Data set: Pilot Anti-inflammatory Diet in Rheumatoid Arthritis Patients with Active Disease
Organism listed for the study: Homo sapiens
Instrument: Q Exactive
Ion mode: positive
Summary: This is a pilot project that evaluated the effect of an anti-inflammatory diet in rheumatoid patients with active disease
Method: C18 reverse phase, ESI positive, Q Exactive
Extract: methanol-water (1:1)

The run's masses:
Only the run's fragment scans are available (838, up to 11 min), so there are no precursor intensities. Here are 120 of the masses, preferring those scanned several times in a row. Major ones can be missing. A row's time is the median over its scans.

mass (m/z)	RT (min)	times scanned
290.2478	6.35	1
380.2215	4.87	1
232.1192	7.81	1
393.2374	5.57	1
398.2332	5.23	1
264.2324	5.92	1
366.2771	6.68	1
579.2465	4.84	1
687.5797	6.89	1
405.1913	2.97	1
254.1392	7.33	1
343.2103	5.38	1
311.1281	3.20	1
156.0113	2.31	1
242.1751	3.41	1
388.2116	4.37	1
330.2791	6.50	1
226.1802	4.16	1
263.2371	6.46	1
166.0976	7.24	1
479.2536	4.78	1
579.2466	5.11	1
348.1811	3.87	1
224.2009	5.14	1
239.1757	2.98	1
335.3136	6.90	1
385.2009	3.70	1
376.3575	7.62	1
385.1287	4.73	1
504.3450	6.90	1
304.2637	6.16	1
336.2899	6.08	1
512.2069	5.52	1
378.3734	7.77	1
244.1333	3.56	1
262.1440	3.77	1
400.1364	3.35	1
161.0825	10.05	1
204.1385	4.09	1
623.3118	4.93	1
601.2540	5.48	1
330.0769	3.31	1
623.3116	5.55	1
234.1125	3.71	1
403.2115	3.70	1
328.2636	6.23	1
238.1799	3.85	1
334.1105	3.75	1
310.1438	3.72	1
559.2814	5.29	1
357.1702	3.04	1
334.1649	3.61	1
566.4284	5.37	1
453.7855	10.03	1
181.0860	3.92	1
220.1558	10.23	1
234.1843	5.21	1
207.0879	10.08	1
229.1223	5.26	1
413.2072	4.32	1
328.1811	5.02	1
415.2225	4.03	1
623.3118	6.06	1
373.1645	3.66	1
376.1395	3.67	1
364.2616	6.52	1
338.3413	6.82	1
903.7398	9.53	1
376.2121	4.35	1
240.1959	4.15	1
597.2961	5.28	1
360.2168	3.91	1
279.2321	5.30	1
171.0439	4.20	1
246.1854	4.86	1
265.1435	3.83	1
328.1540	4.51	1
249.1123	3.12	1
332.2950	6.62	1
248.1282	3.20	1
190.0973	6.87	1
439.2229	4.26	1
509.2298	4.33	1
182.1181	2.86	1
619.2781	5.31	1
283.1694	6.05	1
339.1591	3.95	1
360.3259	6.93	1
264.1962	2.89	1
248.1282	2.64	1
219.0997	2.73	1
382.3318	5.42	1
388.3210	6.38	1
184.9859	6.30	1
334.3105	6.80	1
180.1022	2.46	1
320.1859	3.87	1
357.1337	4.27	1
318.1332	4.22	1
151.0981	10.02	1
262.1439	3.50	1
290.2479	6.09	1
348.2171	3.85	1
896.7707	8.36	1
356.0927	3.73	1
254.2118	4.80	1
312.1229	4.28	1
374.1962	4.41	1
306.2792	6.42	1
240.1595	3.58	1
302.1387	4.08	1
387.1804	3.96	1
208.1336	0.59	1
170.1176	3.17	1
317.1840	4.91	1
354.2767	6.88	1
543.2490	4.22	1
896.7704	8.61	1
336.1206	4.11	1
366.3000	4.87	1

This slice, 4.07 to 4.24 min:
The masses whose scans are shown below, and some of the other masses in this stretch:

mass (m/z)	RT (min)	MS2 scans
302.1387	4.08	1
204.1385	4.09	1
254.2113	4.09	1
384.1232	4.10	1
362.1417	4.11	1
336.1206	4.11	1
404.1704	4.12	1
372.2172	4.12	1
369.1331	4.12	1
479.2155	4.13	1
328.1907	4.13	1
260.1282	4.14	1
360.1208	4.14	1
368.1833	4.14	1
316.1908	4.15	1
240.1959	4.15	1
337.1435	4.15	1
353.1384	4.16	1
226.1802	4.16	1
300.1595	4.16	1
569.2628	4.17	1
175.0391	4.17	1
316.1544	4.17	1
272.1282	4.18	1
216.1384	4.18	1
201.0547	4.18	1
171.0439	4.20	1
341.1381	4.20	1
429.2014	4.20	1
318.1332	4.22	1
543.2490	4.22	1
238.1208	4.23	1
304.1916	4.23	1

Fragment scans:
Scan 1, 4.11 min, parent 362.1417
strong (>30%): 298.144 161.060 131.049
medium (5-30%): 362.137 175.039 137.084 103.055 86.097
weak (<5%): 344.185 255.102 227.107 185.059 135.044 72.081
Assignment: Tentative formulas, best first: C19H24NO4S+, score 0.78. If right, neutral C19H23NO4S, [M+H]+. Under C19H24NO4S+: fragment formulas: 298.144 C18H20NO3+, 175.039 C10H7O3+, 161.060 C10H9O2+, 131.049 C9H7O+, 103.055 C8H7+, 86.097 C5H12N+. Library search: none.

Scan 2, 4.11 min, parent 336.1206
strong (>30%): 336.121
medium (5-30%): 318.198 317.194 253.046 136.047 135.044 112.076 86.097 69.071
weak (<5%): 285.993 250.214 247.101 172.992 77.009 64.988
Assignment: Small ions: 112.076 C6H10NO+, 86.097 C5H12N+. Formula: undetermined. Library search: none.

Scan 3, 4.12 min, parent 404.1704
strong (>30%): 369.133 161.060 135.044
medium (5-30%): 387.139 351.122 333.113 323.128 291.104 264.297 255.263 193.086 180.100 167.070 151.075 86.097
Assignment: Likely formula C21H22O7 ([M+NH4]+, ion C21H26NO7+). (p = 0.96). Class: Furanoid lignans.
Fragment ions:
m/z 369.133 C21H21O6+ loss of H2O + NH3
m/z 333.113 C21H17O4+
m/z 323.128 C20H19O4+
m/z 193.086 C11H13O3+
m/z 167.070 C9H11O3+
m/z 161.060 C10H9O2+
m/z 151.075 C9H11O2+
m/z 135.044 C8H7O2+

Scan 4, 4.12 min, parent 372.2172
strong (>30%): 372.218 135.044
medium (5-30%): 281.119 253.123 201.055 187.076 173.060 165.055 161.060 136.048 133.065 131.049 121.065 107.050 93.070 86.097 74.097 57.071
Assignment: Tentative composition C22H30NO4+. (p = 0.82). Class: Benzodioxoles.
Fragment ions:
m/z 372.218 C22H30NO4+ precursor
m/z 253.123 C17H17O2+ loss of C5H13NO2
m/z 201.055 C12H9O3+ loss of C10H21NO
m/z 187.076 C12H11O2+ loss of C10H19NO2
m/z 173.060 C11H9O2+ loss of C11H21NO2
m/z 165.055 C9H9O3+
m/z 161.060 C10H9O2+
m/z 135.044 C8H7O2+
m/z 133.065 C9H9O+
m/z 131.049 C9H7O+
m/z 121.065 C8H9O+
m/z 107.050 C7H7O+
m/z 93.070 C7H9+
m/z 86.097 C5H12N+
m/z 74.097 C4H12N+
m/z 57.071 C4H9+

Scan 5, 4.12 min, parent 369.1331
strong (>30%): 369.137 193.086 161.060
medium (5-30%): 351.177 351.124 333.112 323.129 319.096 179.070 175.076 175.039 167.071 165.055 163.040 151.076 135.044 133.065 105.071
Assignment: Appears at about the same time as scan 3, and together they fit one molecule, C21H22O7, as [M+NH4]+ there and [M+H-H2O]+ here. So this ion is probably C21H21O6+.
Fragment ions:
m/z 369.137 C21H21O6+ precursor
m/z 351.124 C21H19O5+ loss of H2O
m/z 333.112 C21H17O4+ loss of 2 H2O
m/z 323.129 C20H19O4+ loss of CH2O2
m/z 319.096 C20H15O4+
m/z 193.086 C11H13O3+ loss of C10H8O3
m/z 179.070 C10H11O3+ loss of C11H10O3
m/z 175.076 C11H11O2+ loss of C10H10O4
m/z 175.039 C10H7O3+ loss of C11H14O3
m/z 167.071 C9H11O3+
m/z 165.055 C9H9O3+
m/z 163.040 C9H7O3+
m/z 161.060 C10H9O2+
m/z 151.076 C9H11O2+
m/z 135.044 C8H7O2+
m/z 133.065 C9H9O+
m/z 105.071 C8H9+

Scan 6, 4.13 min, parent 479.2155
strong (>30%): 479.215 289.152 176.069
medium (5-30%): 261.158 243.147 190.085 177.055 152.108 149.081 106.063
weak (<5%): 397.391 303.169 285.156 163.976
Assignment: Small ions: 152.108 C9H14NO+, 149.081 C6H13O4+. Tentative formulas, best first: C25H32N2NaO6+, score 0.29. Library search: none.

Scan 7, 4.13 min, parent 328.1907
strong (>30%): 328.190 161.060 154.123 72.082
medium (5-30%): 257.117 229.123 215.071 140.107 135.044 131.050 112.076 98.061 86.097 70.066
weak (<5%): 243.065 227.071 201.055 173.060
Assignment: Composition C20H26NO3+; not identified further. (p = 0.98). Class: Benzodioxoles.
Fragment ions:
m/z 328.190 C20H26NO3+ precursor
m/z 257.117 C16H17O3+ loss of C4H9N
m/z 229.123 C15H17O2+ loss of C5H9NO
m/z 227.071 C14H11O3+ loss of C6H15N
m/z 215.071 C13H11O3+ loss of C7H15N
m/z 173.060 C11H9O2+ loss of C9H17NO
m/z 161.060 C10H9O2+ loss of C10H17NO
m/z 154.123 C9H16NO+ loss of C11H10O2
m/z 140.107 C8H14NO+ loss of C12H12O2
m/z 135.044 C8H7O2+ loss of C12H19NO
m/z 131.050 C9H7O+ loss of C11H19NO2
m/z 112.076 C6H10NO+
m/z 98.061 C5H8NO+
m/z 86.097 C5H12N+
m/z 72.082 C4H10N+
m/z 70.066 C4H8N+

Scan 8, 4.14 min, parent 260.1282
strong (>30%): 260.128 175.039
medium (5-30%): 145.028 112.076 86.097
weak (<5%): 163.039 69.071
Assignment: [M+H]+ of Ilepcimide (C15H17NO3); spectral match. O=C(C=Cc1ccc2c(c1)OCO2)N1CCCCC1.
Fragment ions:
m/z 260.128 C15H18NO3+ precursor
m/z 175.039 C10H7O3+ (*C(=O)C=Cc1ccc2c(c1)OCO2)
m/z 163.039 C9H7O3+ caffeoyl acylium
m/z 145.028 C9H5O2+ loss of C6H13NO
m/z 112.076 C6H10NO+ (*C(=O)N1CCCCC1)
m/z 86.097 C5H12N+ (*N1CCCCC1)
m/z 69.071 C5H9+ loss of C10H9NO3

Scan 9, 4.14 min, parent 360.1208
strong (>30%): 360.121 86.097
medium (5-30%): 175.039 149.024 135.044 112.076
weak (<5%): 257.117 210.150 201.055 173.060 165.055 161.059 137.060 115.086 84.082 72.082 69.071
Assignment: Small ions: 112.076 C6H10NO+, 86.097 C5H12N+. Formula: undetermined. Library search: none.

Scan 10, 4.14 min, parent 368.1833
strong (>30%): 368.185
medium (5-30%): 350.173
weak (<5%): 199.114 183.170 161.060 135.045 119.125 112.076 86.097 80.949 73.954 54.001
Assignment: Losses from the precursor: H2O to 350.173. Small ions: 112.076 C6H10NO+. Tentative formulas, best first: C15H31NO7P+, score 0.24; C20H27NNaO4+, score 0.18. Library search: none.

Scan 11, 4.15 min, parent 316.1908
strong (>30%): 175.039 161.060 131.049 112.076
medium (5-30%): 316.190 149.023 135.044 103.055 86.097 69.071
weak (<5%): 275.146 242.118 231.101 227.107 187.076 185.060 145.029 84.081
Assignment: Likely formula C19H25NO3 ([M+H]+, ion C19H26NO3+). (p = 0.94). Class: Benzodioxoles.
Fragment ions:
m/z 316.190 C19H26NO3+ precursor
m/z 175.039 C10H7O3+ loss of C9H19N
m/z 161.060 C10H9O2+ loss of C9H17NO
m/z 149.023 C8H5O3+ loss of C11H21N
m/z 135.044 C8H7O2+ loss of C11H19NO
m/z 131.049 C9H7O+ loss of C10H19NO2
m/z 112.076 C6H10NO+
m/z 103.055 C8H7+
m/z 86.097 C5H12N+
m/z 69.071 C5H9+

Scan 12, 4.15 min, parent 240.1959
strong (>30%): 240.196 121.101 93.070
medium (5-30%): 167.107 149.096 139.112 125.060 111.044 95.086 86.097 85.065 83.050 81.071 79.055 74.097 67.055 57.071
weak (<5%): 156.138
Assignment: Likely formula C14H25NO2 ([M+H]+, ion C14H26NO2+). (p = 0.80).
Fragment ions:
m/z 240.196 C14H26NO2+ precursor
m/z 167.107 C10H15O2+ loss of C4H11N
m/z 139.112 C9H15O+ loss of C5H11NO
m/z 125.060 C7H9O2+ loss of C7H17N
m/z 121.101 C9H13+ loss of C5H13NO2
m/z 111.044 C6H7O2+ loss of C8H19N
m/z 95.086 C7H11+ loss of C7H15NO2
m/z 93.070 C7H9+ loss of C7H17NO2
m/z 86.097 C5H12N+ loss of C9H14O2
m/z 85.065 C5H9O+ loss of C9H17NO
m/z 83.050 C5H7O+ loss of C9H19NO
m/z 81.071 C6H9+ loss of C8H17NO2
m/z 79.055 C6H7+ loss of C8H19NO2
m/z 74.097 C4H12N+ loss of C10H14O2
m/z 67.055 C5H7+ loss of C9H19NO2
m/z 57.071 C4H9+ loss of C10H17NO2

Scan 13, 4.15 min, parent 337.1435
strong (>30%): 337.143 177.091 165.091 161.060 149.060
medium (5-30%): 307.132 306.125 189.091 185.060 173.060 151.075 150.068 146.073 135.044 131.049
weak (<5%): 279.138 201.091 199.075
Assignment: Composition C21H21O4+; not identified further. (p = 0.97).
Fragment ions:
m/z 337.143 C21H21O4+ precursor
m/z 306.125 C20H18O3+•
m/z 279.138 C19H19O2+ loss of C2H2O2
m/z 189.091 C12H13O2+ loss of C9H8O2
m/z 185.060 C12H9O2+ loss of C9H12O2
m/z 177.091 C11H13O2+ loss of C10H8O2
m/z 173.060 C11H9O2+ loss of C10H12O2
m/z 165.091 C10H13O2+ loss of C11H8O2
m/z 161.060 C10H9O2+ loss of C11H12O2
m/z 151.075 C9H11O2+ loss of C12H10O2
m/z 149.060 C9H9O2+ loss of C12H12O2
m/z 135.044 C8H7O2+
m/z 131.049 C9H7O+

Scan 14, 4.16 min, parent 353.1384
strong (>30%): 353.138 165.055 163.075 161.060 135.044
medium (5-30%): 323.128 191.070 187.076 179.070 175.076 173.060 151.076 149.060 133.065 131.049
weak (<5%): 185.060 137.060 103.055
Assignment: Likely formula C21H24O7 ([M+H-2H2O]+, ion C21H21O5+). (p = 0.70).
Chance of each structure for C21H24O7 [M+H-2H2O]+:
COc1cc(CC(CO)C(CO)Cc2ccc3c(c2)OCO3)cc2c1OCO2 0.20
none of these 0.80
Fragment ions:
m/z 353.138 C21H21O5+ precursor
m/z 323.128 C20H19O4+ loss of CH2O
m/z 191.070 C11H11O3+ loss of C10H10O2
m/z 187.076 C12H11O2+ loss of C9H10O3
m/z 185.060 C12H9O2+ loss of C9H12O3
m/z 179.070 C10H11O3+ loss of C11H10O2
m/z 175.076 C11H11O2+ loss of C10H10O3
m/z 173.060 C11H9O2+ loss of C10H12O3
m/z 165.055 C9H9O3+ loss of C12H12O2
m/z 163.075 C10H11O2+ loss of C11H10O3
m/z 161.060 C10H9O2+ loss of C11H12O3
m/z 151.076 C9H11O2+
m/z 149.060 C9H9O2+
m/z 137.060 C8H9O2+
m/z 135.044 C8H7O2+
m/z 133.065 C9H9O+
m/z 131.049 C9H7O+
m/z 103.055 C8H7+

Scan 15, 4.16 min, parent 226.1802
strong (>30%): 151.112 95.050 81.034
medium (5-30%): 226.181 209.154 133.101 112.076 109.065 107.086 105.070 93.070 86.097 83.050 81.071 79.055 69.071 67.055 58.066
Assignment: Likely formula C13H23NO2 ([M+H]+, ion C13H24NO2+). (p = 0.98). Class: Fatty Acyls.
Chance of each structure for C13H23NO2 [M+H]+:
CCCCCC=CC=CC(=O)NCCCO (in silico) 0.14
none of these 0.86
Fragment ions:
m/z 226.181 C13H24NO2+ precursor
m/z 209.154 C13H21O2+ loss of NH3
m/z 151.112 C10H15O+ loss of C3H9NO
m/z 133.101 C10H13+
m/z 112.076 C6H10NO+ loss of C7H14O
m/z 109.065 C7H9O+ loss of C6H15NO
m/z 107.086 C8H11+ loss of C5H13NO2
m/z 105.070 C8H9+
m/z 95.050 C6H7O+ loss of C7H17NO
m/z 93.070 C7H9+ loss of C6H15NO2
m/z 86.097 C5H12N+ loss of C8H12O2
m/z 83.050 C5H7O+ loss of C8H17NO
m/z 81.071 C6H9+ loss of C7H15NO2
m/z 81.034 C5H5O+ loss of C8H19NO
m/z 79.055 C6H7+ loss of C7H17NO2
m/z 69.071 C5H9+ loss of C8H15NO2
m/z 67.055 C5H7+ loss of C8H17NO2
m/z 58.066 C3H8N+ loss of C10H16O2

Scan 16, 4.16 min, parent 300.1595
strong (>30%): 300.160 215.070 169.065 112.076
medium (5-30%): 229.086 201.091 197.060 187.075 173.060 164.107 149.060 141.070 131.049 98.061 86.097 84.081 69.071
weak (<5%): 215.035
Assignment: Tentatively O=C(C=CC=CC=Cc1ccc(O)c(O)c1)N1CCCCC1 (C18H21NO3, [M+H]+). (p = 0.54).
Chance of each structure for C18H21NO3 [M+H]+:
O=C(C=CC=CC=Cc1ccc(O)c(O)c1)N1CCCCC1 0.54
none of these 0.46
Fragment ions:
m/z 300.160 C18H22NO3+ precursor
m/z 229.086 C14H13O3+ loss of C4H9N
m/z 215.070 C13H11O3+ loss of C5H11N
m/z 201.091 C13H13O2+ loss of C5H9NO
m/z 197.060 C13H9O2+ loss of C5H13NO
m/z 187.075 C12H11O2+ loss of C6H11NO
m/z 173.060 C11H9O2+ loss of C7H13NO
m/z 169.065 C12H9O+ loss of C6H13NO2
m/z 164.107 C10H14NO+ loss of C8H8O2
m/z 149.060 C9H9O2+ loss of C9H13NO
m/z 141.070 C11H9+ loss of C7H13NO3
m/z 131.049 C9H7O+ loss of C9H15NO2
m/z 112.076 C6H10NO+ loss of C12H12O2
m/z 98.061 C5H8NO+
m/z 86.097 C5H12N+
m/z 84.081 C5H10N+
m/z 69.071 C5H9+

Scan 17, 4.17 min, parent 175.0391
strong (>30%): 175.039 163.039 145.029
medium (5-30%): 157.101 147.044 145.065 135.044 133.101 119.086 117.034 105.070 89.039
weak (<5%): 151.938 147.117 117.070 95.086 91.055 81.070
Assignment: Tentatively Methylenedioxycinnamic acid, O=C(O)C=Cc1ccc2c(c1)OCO2 or a related isomer (C10H8O4, [M+H-H2O]+). (p = 0.62). Class: Cinnamic acids and derivatives.
Chance of each structure for C10H8O4 [M+H-H2O]+:
Methylenedioxycinnamic acid, O=C(O)C=Cc1ccc2c(c1)OCO2 0.33
7,8-dihydro-[1,3]dioxolo[4,5-g]isochromen-5-one, O=C1OCCc2cc3c(cc21)OCO3 0.06
6-ethenyl-1,3-benzodioxole-5-carboxylic acid, C=Cc1cc2c(cc1C(=O)O)OCO2 0.05
6H-[1,3]dioxolo[4,5-g]chromen-6-ol, OC1C=Cc2cc3c(cc2O1)OCO3 0.04
none of these 0.52
Fragment ions:
m/z 175.039 C10H7O3+ precursor
m/z 147.044 C9H7O2+ loss of CO
m/z 145.029 C9H5O2+ loss of CH2O
m/z 117.034 C8H5O+ loss of C2H2O2
m/z 91.055 C7H7+ loss of C3O3
m/z 89.039 C7H5+ loss of C3H2O3

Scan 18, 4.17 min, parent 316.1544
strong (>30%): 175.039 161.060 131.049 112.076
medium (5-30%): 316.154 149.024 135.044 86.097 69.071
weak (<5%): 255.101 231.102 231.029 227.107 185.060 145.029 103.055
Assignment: Composition C18H22NO4+; not identified further. (p = 0.99). Class: Benzodioxoles.
Fragment ions:
m/z 316.154 C18H22NO4+ precursor
m/z 175.039 C10H7O3+ loss of C8H15NO
m/z 161.060 C10H9O2+ loss of C8H13NO2
m/z 149.024 C8H5O3+ loss of C10H17NO
m/z 145.029 C9H5O2+ loss of C9H17NO2
m/z 135.044 C8H7O2+ loss of C10H15NO2
m/z 131.049 C9H7O+ loss of C9H15NO3
m/z 112.076 C6H10NO+
m/z 103.055 C8H7+
m/z 86.097 C5H12N+
m/z 69.071 C5H9+

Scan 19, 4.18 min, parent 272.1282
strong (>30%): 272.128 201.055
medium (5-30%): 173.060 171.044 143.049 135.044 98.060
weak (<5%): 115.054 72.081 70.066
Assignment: [M+H]+ of C16H17NO3. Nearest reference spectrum Piperyline, C1CCCN1C(=O)C=CC=Cc1ccc2c(c1)OCO2; the fit is partial, so an isomer is as likely.
Fragment ions:
m/z 272.128 C16H18NO3+ precursor
m/z 201.055 C12H9O3+ loss of C4H9N
m/z 173.060 C11H9O2+ loss of C5H9NO
m/z 171.044 C11H7O2+ loss of C5H11NO
m/z 143.049 C10H7O+ loss of C6H11NO2
m/z 135.044 C8H7O2+ loss of C8H11NO
m/z 115.054 C9H7+ loss of C7H11NO3
m/z 98.060 C5H8NO+ loss of C11H10O2

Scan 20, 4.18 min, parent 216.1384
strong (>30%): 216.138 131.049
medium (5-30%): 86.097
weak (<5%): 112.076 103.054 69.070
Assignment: Tentatively N-Cinnamoylpiperidine, O=C(C=Cc1ccccc1)N1CCCCC1 (C14H17NO, [M+H]+). (p = 0.53). Class: Cinnamic acids and derivatives.
Chance of each structure for C14H17NO [M+H]+:
N-Cinnamoylpiperidine, O=C(C=Cc1ccccc1)N1CCCCC1 0.53
none of these 0.47
Fragment ions:
m/z 216.138 C14H18NO+ precursor
m/z 131.049 C9H7O+ loss of C5H11N
m/z 112.076 C6H10NO+ loss of C8H8
m/z 103.054 C8H7+ loss of C6H11NO
m/z 86.097 C5H12N+ loss of C9H6O

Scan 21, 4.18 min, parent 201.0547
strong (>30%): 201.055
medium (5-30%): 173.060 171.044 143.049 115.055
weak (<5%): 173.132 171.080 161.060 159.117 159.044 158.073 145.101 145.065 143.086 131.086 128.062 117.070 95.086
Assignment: Composition C12H9O3+; not identified further. (p = 1.00). Class: Benzodioxoles.
Fragment ions:
m/z 201.055 C12H9O3+ precursor
m/z 173.060 C11H9O2+ loss of CO
m/z 171.044 C11H7O2+ loss of CH2O
m/z 159.044 C10H7O2+ loss of C2H2O
m/z 143.049 C10H7O+ loss of C2H2O2
m/z 117.070 C9H9+ loss of C3O3
m/z 115.055 C9H7+ loss of C3H2O3

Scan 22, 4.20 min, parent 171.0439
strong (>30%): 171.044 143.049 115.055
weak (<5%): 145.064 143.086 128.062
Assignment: Composition C11H7O2+; not identified further. May be an in-source fragment. (p = 0.99).
Fragment ions:
m/z 171.044 C11H7O2+ precursor
m/z 143.049 C10H7O+ loss of CO
m/z 115.055 C9H7+ loss of C2O2

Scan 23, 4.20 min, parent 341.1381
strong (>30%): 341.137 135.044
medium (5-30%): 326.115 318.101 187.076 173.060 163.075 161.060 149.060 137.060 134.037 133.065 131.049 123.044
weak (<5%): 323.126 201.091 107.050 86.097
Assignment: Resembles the [M+H-H2O]+ spectrum of Knemolic acid B (O=C(O)c1c(O)cccc1CCCCCCc1ccc2c(c1)OCO2, m/z 325.1434); the precursor differs by +O. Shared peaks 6, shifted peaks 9. Ion formula C20H21O5+. Treat the relationship as a lead only.
Fragment ions:
m/z 341.137 C20H21O5+ precursor
m/z 201.091 C13H13O2+ loss of C7H8O3
m/z 187.076 C12H11O2+ loss of C8H10O3
m/z 173.060 C11H9O2+ loss of C9H12O3
m/z 163.075 C10H11O2+ loss of C10H10O3
m/z 161.060 C10H9O2+ loss of C10H12O3
m/z 149.060 C9H9O2+ loss of C11H12O3
m/z 137.060 C8H9O2+
m/z 135.044 C8H7O2+
m/z 133.065 C9H9O+
m/z 131.049 C9H7O+
m/z 123.044 C7H7O2+
m/z 107.050 C7H7O+

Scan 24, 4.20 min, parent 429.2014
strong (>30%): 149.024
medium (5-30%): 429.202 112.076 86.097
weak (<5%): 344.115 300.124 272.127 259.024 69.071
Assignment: Small ions: 112.076 C6H10NO+, 86.097 C5H12N+. Tentative formulas, best first: C23H29N2O6+, score 0.44. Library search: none.

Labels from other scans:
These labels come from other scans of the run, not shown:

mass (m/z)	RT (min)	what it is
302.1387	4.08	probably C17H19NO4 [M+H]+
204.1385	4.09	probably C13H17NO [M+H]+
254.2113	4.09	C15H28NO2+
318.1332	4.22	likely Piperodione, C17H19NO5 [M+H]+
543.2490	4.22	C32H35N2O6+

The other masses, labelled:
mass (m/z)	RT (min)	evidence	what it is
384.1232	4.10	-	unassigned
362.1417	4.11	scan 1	unassigned
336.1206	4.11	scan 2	unassigned
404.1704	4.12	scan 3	probably C21H22O7 [M+NH4]+
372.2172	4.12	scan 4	tentatively C22H30NO4+
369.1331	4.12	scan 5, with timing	probably [M+H-H2O]+ of the molecule that gives 404.1704 (C21H22O7)
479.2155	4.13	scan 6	unassigned
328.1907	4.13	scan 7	C20H26NO3+
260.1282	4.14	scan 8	putatively Ilepcimide, C15H17NO3 [M+H]+
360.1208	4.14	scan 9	unassigned
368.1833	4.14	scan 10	unassigned
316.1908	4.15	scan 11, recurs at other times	probably C19H25NO3 [M+H]+ (perhaps background, or a peak's tail)
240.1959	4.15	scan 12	probably C14H25NO2 [M+H]+
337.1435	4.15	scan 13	C21H21O4+
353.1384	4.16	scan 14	probably C21H24O7 [M+H-2H2O]+
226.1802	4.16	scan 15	probably C13H23NO2 [M+H]+
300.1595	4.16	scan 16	tentatively O=C(C=CC=CC=Cc1ccc(O)c(O)c1)N1CCCCC1, C18H21NO3 [M+H]+
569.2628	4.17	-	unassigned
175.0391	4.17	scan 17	tentatively Methylenedioxycinnamic acid or an isomer, C10H8O4 [M+H-H2O]+
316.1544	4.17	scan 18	C18H22NO4+
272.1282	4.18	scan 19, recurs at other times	tentatively Piperyline or an isomer, C16H17NO3 [M+H]+ (perhaps background, or a peak's tail)
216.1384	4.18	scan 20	tentatively N-Cinnamoylpiperidine, C14H17NO [M+H]+
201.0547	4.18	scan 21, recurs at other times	C12H9O3+ (perhaps background, or a peak's tail)
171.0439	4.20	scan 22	C11H7O2+
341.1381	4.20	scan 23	C20H21O5+
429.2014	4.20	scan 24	unassigned
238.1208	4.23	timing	probably [M+Na]+ of the molecule that gives 216.1384 (tentatively N-Cinnamoylpiperidine)
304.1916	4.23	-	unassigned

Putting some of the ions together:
- At 4.12 min, 2 masses probably come from one molecule, C21H22O7: 404.1704 [M+NH4]+ and 369.1331 [M+H-H2O]+.
- At 4.18 min, 2 masses probably come from one molecule, tentatively N-Cinnamoylpiperidine (C14H17NO): 216.1384 [M+H]+ and 238.1208 [M+Na]+.